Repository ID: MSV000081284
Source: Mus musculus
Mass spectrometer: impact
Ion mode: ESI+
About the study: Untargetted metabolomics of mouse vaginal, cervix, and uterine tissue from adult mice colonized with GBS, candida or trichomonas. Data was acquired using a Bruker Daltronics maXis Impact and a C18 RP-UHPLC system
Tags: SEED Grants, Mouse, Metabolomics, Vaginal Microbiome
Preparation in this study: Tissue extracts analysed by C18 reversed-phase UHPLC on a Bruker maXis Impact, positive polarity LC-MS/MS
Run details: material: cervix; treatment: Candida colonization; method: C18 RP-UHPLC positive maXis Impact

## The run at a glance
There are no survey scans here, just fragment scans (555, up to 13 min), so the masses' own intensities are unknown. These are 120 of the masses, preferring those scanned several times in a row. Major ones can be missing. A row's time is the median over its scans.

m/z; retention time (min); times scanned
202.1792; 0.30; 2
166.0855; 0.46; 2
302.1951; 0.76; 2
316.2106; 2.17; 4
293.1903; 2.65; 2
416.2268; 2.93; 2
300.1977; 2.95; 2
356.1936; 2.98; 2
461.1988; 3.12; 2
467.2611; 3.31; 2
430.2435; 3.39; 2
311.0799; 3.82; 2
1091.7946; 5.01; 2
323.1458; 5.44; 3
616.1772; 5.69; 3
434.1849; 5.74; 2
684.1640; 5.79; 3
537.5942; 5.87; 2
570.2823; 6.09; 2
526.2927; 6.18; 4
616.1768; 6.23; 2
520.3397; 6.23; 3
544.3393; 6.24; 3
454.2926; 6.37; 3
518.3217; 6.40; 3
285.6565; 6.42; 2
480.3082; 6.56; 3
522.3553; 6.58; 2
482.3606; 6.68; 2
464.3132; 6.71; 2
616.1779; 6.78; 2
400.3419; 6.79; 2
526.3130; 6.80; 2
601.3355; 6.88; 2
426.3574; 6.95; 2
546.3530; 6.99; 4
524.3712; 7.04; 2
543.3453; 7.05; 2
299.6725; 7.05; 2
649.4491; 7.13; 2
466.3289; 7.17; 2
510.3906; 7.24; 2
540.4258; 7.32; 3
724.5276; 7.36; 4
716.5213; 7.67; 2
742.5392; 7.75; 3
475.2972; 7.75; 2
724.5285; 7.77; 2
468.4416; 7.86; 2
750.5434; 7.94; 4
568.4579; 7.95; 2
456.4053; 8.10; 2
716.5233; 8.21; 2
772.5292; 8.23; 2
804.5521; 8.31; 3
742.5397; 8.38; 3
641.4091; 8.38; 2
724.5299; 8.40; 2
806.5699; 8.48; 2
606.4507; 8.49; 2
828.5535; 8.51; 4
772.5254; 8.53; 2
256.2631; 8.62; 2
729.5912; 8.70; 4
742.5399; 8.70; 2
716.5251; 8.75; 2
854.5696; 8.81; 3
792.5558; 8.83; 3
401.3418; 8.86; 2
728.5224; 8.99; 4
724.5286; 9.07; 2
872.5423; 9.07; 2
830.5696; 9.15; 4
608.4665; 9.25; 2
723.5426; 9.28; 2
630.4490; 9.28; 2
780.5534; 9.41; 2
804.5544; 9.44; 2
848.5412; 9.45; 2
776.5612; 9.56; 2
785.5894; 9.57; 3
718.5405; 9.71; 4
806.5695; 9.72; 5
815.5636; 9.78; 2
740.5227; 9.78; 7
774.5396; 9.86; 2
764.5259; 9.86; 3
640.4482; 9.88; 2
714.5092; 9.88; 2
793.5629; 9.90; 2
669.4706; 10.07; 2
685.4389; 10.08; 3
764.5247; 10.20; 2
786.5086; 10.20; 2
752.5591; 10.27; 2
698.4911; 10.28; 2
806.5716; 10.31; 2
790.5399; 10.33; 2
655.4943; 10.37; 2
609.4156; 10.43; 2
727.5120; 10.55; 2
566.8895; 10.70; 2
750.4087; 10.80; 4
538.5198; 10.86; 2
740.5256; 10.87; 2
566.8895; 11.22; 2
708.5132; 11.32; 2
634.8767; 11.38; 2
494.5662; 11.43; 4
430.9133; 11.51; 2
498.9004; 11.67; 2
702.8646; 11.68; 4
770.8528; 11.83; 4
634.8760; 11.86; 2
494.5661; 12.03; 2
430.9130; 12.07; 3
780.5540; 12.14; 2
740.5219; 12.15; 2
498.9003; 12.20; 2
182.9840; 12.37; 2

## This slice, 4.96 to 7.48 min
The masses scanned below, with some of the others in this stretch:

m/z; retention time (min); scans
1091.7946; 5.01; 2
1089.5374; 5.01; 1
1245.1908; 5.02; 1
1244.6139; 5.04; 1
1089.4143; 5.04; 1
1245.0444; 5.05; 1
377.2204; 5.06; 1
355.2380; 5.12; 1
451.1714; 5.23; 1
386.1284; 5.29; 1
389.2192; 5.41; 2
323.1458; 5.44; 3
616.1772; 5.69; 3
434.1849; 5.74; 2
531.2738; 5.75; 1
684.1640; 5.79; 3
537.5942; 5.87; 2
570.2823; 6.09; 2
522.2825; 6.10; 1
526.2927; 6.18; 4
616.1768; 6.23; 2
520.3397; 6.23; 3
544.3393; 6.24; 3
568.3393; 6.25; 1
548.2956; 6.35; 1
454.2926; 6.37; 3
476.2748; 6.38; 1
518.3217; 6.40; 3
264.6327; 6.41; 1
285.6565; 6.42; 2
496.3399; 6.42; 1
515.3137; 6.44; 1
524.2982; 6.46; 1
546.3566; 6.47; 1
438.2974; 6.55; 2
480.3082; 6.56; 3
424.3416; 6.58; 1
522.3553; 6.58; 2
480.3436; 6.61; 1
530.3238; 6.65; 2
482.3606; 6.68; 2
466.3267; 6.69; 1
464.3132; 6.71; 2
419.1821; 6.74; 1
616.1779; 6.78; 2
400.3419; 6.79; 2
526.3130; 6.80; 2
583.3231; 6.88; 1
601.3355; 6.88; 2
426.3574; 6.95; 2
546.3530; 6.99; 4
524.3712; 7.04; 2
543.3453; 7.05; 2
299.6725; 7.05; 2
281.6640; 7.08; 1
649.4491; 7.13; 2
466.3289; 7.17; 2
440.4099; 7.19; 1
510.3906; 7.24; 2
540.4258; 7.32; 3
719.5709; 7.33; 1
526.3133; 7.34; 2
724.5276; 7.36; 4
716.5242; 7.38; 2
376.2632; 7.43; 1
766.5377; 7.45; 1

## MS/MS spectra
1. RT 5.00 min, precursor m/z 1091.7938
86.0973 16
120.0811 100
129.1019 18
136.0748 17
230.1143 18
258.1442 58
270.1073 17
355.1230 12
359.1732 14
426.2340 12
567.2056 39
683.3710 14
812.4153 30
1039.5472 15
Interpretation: Low-mass fragments fit 120.0811 C8H10N+, 86.0973 C5H12N+. Possible markers: 120.0811 (phenylalanine immonium), 86.0973 (leucine or isoleucine immonium). No confident formula. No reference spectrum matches.

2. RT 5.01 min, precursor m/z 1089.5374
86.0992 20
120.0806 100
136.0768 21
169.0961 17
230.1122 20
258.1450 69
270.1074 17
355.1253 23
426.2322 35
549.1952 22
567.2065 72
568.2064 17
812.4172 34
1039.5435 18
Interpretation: Low-mass fragments fit 120.0806 C8H10N+. Possible markers: 120.0806 (phenylalanine immonium). No confident formula. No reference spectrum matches.

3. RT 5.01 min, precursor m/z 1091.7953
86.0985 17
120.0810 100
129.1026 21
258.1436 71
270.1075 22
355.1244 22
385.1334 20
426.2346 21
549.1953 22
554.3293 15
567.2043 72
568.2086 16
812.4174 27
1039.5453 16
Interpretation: Low-mass fragments fit 129.1026 C6H13N2O+, 120.0810 C8H10N+. Possible markers: 120.0810 (phenylalanine immonium). No confident formula. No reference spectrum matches.

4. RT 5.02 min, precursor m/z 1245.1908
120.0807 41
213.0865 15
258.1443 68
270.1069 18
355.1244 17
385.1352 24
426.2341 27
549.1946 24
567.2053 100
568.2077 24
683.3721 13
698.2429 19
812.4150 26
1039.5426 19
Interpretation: Low-mass fragments fit 120.0807 C8H10N+. Possible markers: 120.0807 (phenylalanine immonium). No confident formula. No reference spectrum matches.

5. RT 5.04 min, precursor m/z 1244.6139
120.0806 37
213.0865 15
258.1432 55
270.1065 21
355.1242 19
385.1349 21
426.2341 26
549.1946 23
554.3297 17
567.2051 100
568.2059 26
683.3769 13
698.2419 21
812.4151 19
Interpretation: Low-mass fragments fit 120.0806 C8H10N+. Possible markers: 120.0806 (phenylalanine immonium). No confident formula. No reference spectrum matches.

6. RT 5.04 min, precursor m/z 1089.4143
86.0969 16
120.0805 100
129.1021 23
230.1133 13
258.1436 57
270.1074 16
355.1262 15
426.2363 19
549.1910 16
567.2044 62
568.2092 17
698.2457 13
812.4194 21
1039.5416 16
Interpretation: Low-mass fragments fit 120.0805 C8H10N+, 86.0969 C5H12N+. Possible markers: 120.0805 (phenylalanine immonium), 86.0969 (leucine or isoleucine immonium). No confident formula. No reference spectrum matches.

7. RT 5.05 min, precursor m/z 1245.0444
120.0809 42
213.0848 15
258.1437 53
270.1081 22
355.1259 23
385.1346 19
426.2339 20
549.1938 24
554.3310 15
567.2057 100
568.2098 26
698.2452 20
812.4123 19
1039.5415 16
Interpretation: Low-mass fragments fit 120.0809 C8H10N+. Possible markers: 120.0809 (phenylalanine immonium). No confident formula. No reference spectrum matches.

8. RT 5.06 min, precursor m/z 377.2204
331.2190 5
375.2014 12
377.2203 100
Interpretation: Tentative composition C24H29N2O2+. This scan alone may not settle the call.

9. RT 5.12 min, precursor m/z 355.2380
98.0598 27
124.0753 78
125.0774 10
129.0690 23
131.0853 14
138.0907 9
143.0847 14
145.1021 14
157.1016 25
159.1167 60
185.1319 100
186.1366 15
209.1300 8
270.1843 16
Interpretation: Tentative composition C22H31N2O2+.
Peaks: 98.0598: C5H8NO+; 124.0753: C7H10NO+; 129.0690: C10H9+; 131.0853: C10H11+; 138.0907: C8H12NO+; 143.0847: C11H11+; 157.1016: C12H13+; 159.1167: C12H15+; 185.1319: C14H17+; 270.1843: C18H24NO+

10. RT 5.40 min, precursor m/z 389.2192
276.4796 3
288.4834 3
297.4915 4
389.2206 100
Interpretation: Tentative composition C23H30N2NaO2+. This scan alone may not settle the call.

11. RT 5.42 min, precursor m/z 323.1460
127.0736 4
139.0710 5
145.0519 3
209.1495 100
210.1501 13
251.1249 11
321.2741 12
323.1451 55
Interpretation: Tentative composition C15H24NaO6+. This scan alone may not settle the call.

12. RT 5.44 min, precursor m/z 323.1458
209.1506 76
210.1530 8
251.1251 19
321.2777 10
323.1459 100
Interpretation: Tentative composition C15H24NaO6+. This scan alone may not settle the call.
Peaks: 209.1506: C11H22NaO2+; 251.1251: C12H20NaO4+; 323.1459: C15H24NaO6+ precursor

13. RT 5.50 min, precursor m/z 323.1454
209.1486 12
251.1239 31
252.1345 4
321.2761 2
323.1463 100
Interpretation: Likely formula C15H24O6 ([M+Na]+, ion C15H24NaO6+).
Possible structures for C15H24O6 [M+Na]+ (probability): 2-[2-(2-prop-2-enoyloxypropoxy)propoxy]propyl prop-2-enoate, C=CC(=O)OCC(C)OCC(C)OCC(C)OC(=O)C=C 0.14; C=CC(=O)OC(C)COCC(C)OCC(C)OC(=O)C=C 0.04; none of these 0.82
Peaks: 251.1239: C12H20NaO4+; 323.1463: C15H24NaO6+ precursor

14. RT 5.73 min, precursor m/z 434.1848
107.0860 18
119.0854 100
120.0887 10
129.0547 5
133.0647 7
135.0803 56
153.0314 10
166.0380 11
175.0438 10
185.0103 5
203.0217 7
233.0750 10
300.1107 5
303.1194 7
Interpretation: Low-mass fragments fit 129.0547 C6H9O3+, 119.0854 C9H11+, 107.0860 C8H11+. No confident formula. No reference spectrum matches.

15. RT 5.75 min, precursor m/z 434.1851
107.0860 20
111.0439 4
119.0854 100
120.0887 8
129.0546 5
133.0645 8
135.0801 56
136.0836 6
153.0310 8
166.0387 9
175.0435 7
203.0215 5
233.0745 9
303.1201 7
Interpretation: Low-mass fragments fit 119.0854 C9H11+, 107.0860 C8H11+. No confident formula. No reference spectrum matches.

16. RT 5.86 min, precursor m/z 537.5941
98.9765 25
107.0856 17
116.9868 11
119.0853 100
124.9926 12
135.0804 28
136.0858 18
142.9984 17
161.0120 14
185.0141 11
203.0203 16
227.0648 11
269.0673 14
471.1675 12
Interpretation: Low-mass fragments fit 119.0853 C9H11+, 107.0856 C8H11+. No confident formula. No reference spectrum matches.

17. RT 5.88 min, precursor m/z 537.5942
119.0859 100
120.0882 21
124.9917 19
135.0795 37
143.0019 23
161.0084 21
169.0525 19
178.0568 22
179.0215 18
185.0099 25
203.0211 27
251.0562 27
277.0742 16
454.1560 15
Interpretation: Low-mass fragments fit 119.0859 C9H11+. Tentative formulas, best first: C37H77O+ 0.08. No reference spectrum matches.

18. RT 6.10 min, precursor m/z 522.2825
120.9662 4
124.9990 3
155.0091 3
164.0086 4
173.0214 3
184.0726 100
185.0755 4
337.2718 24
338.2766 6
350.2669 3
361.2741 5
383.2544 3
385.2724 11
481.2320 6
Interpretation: Tentatively the lipid LPS 18:2 (C24H44NO9P, [M+H]+). This scan alone may not settle the call.
Peaks: 337.2718: C21H37O3+; 361.2741: C23H37O3+; 385.2724: C18H42O6P+

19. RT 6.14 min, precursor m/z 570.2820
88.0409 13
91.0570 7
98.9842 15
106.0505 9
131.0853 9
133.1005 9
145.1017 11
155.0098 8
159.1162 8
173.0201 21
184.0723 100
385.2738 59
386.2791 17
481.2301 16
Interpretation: Likely the lipid LPS 22:6 (C28H44NO9P, [M+H]+).
Peaks: 98.9842: H4O4P+; 106.0505: C3H8NO3+; 131.0853: C10H11+; 133.1005: C10H13+; 145.1017: C11H13+; 155.0098: C3H8O5P+; 159.1162: C12H15+; 173.0201: C3H10O6P+; 385.2738: C25H37O3+

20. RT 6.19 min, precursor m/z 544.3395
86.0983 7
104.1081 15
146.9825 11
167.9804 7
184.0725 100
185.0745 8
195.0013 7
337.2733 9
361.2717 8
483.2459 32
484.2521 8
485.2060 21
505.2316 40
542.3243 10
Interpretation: Likely the lipid LPC 20:4 or its isomer PC O-20:4 (C28H50NO7P, [M+H]+).

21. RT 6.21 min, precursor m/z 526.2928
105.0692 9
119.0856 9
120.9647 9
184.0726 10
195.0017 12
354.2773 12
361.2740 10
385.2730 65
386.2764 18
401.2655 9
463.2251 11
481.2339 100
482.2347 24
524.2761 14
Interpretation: Tentative composition C27H45NO7P+.
Peaks: 105.0692: C8H9+; 119.0856: C9H11+; 361.2740: C23H37O3+; 385.2730: C25H37O3+; 463.2251: C25H36O6P+; 481.2339: C25H38O7P+

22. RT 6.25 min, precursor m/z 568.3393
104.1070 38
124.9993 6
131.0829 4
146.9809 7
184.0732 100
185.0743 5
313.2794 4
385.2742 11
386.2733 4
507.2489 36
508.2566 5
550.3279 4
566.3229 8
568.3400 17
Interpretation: Likely the lipid LPC 22:6 (C30H50NO7P, [M+H]+).
Peaks: 104.1070: C5H14NO+; 124.9993: C2H6O4P+; 385.2742: C25H37O3+; 550.3279: C30H49NO6P+; 568.3400: C30H51NO7P+ precursor

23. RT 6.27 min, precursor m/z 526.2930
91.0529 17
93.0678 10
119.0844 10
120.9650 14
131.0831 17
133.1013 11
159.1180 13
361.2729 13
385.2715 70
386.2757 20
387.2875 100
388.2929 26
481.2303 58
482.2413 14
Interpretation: Tentative composition C27H45NO7P+.

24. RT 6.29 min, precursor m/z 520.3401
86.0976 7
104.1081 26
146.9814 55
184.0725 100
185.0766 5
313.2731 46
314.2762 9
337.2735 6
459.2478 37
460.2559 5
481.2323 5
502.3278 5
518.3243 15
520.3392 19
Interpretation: Tentatively the lipid LPC 18:2 (C26H50NO7P, [M+H]+).
Peaks: 313.2731: C19H37O3+; 337.2735: C21H37O3+; 502.3278: C26H49NO6P+; 520.3392: C26H51NO7P+ precursor

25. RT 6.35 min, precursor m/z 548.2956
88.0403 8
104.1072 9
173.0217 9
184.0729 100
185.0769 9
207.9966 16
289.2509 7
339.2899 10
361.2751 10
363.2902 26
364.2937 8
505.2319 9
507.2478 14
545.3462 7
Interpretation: Likely formula C26H46NO9P ([M+H]+, ion C26H47NO9P+).
Peaks: 104.1072: C5H14NO+; 173.0217: C3H10O6P+; 289.2509: C20H33O+; 339.2899: C21H39O3+; 361.2751: C23H37O3+; 363.2902: C23H39O3+

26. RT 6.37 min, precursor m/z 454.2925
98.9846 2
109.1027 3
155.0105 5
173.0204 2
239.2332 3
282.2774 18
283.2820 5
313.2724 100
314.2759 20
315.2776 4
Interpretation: Level 3: LPE 16:0 | C21H44NO7P | [M+H]+.
Peaks: 155.0105: C3H8O5P+; 282.2774: C18H36NO+; 313.2724: C19H37O3+

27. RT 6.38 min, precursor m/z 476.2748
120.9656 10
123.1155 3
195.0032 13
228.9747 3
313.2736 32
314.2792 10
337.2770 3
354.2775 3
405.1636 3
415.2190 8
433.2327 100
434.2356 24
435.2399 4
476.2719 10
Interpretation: Appears at about the same time as scan 26, and together they fit one molecule, C21H44NO7P, as [M+H]+ there and [M+Na]+ here. Tentatively the lipid LPE 16:0 (C21H44NO7P, [M+Na]+).
Peaks: 195.0032: C3H9NaO6P+; 313.2736: C19H37O3+; 433.2327: C19H39NaO7P+; 476.2719: C21H44NNaO7P+ precursor

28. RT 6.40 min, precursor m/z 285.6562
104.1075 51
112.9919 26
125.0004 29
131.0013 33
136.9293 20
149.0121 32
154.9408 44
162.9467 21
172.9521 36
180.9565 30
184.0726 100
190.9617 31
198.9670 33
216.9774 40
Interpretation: Likely inorganic or metal-containing ion. This scan alone may not settle the call.

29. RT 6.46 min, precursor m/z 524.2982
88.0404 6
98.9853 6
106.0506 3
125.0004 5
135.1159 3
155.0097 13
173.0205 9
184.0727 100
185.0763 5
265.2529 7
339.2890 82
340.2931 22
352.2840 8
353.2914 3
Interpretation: Tentatively the lipid LPS 18:1 (C24H46NO9P, [M+H]+).
Peaks: 125.0004: C2H6O4P+; 155.0097: C3H8O5P+; 173.0205: C3H10O6P+; 265.2529: C18H33O+; 339.2890: C21H39O3+; 352.2840: C21H38NO3+

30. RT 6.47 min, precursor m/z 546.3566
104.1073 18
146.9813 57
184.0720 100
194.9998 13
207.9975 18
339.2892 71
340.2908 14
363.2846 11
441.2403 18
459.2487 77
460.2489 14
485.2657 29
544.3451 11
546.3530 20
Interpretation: Likely formula C28H52NO7P ([M+H]+, ion C28H53NO7P+).
Peaks: 104.1073: C5H14NO+; 339.2892: C21H39O3+; 459.2487: C23H40O7P+; 546.3530: C28H53NO7P+ precursor

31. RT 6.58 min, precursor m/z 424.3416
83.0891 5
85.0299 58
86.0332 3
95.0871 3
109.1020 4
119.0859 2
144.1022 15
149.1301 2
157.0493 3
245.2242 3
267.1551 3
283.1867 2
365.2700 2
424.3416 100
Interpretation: Composition C25H46NO4+; not identified further. This scan alone may not settle the call.

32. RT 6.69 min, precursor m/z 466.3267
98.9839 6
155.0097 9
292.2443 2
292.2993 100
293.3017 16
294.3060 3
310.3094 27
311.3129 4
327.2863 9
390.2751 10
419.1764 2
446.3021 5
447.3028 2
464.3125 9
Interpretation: Likely the lipid LPE O-18:1 (C23H48NO6P, [M+H]+).
Peaks: 98.9839: H4O4P+; 155.0097: C3H8O5P+; 292.2993: C20H38N+; 310.3094: C20H40NO+; 390.2751: C20H41NO4P+

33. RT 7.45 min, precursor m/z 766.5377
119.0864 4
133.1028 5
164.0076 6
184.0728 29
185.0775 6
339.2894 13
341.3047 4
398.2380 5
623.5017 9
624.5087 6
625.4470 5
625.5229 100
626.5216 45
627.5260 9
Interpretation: Composition C43H77NO8P+; not identified further.

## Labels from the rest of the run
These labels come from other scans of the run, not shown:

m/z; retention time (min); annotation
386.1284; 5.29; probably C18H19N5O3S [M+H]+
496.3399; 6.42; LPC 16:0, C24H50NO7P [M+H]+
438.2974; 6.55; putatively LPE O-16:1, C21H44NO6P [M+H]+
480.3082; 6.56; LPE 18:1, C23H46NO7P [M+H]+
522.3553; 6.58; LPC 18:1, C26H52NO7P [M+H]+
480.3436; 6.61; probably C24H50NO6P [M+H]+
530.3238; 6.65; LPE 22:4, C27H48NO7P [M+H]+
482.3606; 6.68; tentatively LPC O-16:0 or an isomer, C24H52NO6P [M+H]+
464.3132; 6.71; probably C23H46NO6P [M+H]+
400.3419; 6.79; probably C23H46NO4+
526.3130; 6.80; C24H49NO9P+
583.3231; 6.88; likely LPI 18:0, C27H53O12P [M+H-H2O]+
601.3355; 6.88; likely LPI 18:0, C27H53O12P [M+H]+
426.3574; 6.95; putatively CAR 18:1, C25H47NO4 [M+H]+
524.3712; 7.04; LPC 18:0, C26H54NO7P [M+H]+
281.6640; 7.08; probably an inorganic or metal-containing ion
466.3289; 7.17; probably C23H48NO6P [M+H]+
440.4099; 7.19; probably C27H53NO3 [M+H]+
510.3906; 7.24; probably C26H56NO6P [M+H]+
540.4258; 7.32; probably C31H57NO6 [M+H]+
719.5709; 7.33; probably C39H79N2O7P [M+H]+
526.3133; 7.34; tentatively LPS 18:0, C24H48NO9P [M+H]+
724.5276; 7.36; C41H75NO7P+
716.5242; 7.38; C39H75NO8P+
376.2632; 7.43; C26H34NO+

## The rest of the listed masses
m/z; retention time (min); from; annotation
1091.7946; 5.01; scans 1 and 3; unassigned
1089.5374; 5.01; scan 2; unassigned
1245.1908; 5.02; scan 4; unassigned
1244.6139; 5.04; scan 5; unassigned
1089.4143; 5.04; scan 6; unassigned
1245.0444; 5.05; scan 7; unassigned
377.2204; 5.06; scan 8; tentatively C24H29N2O2+
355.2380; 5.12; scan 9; tentatively C22H31N2O2+
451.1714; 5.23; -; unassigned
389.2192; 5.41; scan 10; tentatively C23H30N2NaO2+
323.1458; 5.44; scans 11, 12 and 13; probably C15H24O6 [M+Na]+
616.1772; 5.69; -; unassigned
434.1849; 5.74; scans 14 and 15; unassigned
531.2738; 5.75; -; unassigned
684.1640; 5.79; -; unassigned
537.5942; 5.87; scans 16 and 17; unassigned
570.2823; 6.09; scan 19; likely LPS 22:6, C28H44NO9P [M+H]+
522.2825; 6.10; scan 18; tentatively LPS 18:2, C24H44NO9P [M+H]+
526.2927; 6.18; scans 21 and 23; tentatively C27H45NO7P+
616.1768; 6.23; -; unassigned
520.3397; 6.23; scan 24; tentatively LPC 18:2, C26H50NO7P [M+H]+
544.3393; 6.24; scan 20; likely LPC 20:4 or its isomer PC O-20:4, C28H50NO7P [M+H]+
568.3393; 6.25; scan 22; likely LPC 22:6, C30H50NO7P [M+H]+
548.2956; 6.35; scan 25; probably C26H46NO9P [M+H]+
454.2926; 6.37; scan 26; LPE 16:0, C21H44NO7P [M+H]+
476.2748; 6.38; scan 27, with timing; probably [M+Na]+ of the molecule that gives 454.2926 (LPE 16:0)
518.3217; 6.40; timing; probably [M+Na]+ of the molecule that gives 496.3399 (LPC 16:0)
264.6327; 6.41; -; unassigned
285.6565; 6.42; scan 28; probably an inorganic or metal-containing ion
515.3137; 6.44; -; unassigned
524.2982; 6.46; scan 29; tentatively LPS 18:1, C24H46NO9P [M+H]+
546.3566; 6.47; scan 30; probably C28H52NO7P [M+H]+
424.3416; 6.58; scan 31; probably C25H46NO4+
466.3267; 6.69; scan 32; likely LPE O-18:1, C23H48NO6P [M+H]+
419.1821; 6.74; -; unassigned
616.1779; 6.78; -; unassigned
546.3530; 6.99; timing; probably [M+Na]+ of the molecule that gives 524.3712 (LPC 18:0)
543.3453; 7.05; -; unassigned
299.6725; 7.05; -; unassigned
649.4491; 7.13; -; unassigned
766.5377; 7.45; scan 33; probably C43H77NO8P+

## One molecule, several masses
- At 6.37 min, 2 masses probably come from one molecule, LPE 16:0 (C21H44NO7P): 454.2926 [M+H]+ and 476.2748 [M+Na]+.
- At 6.42 min, 2 masses probably come from one molecule, LPC 16:0 (C24H50NO7P): 496.3399 [M+H]+ and 518.3217 [M+Na]+.
- At 7.04 min, 2 masses probably come from one molecule, LPC 18:0 (C26H54NO7P): 524.3712 [M+H]+ and 546.3530 [M+Na]+.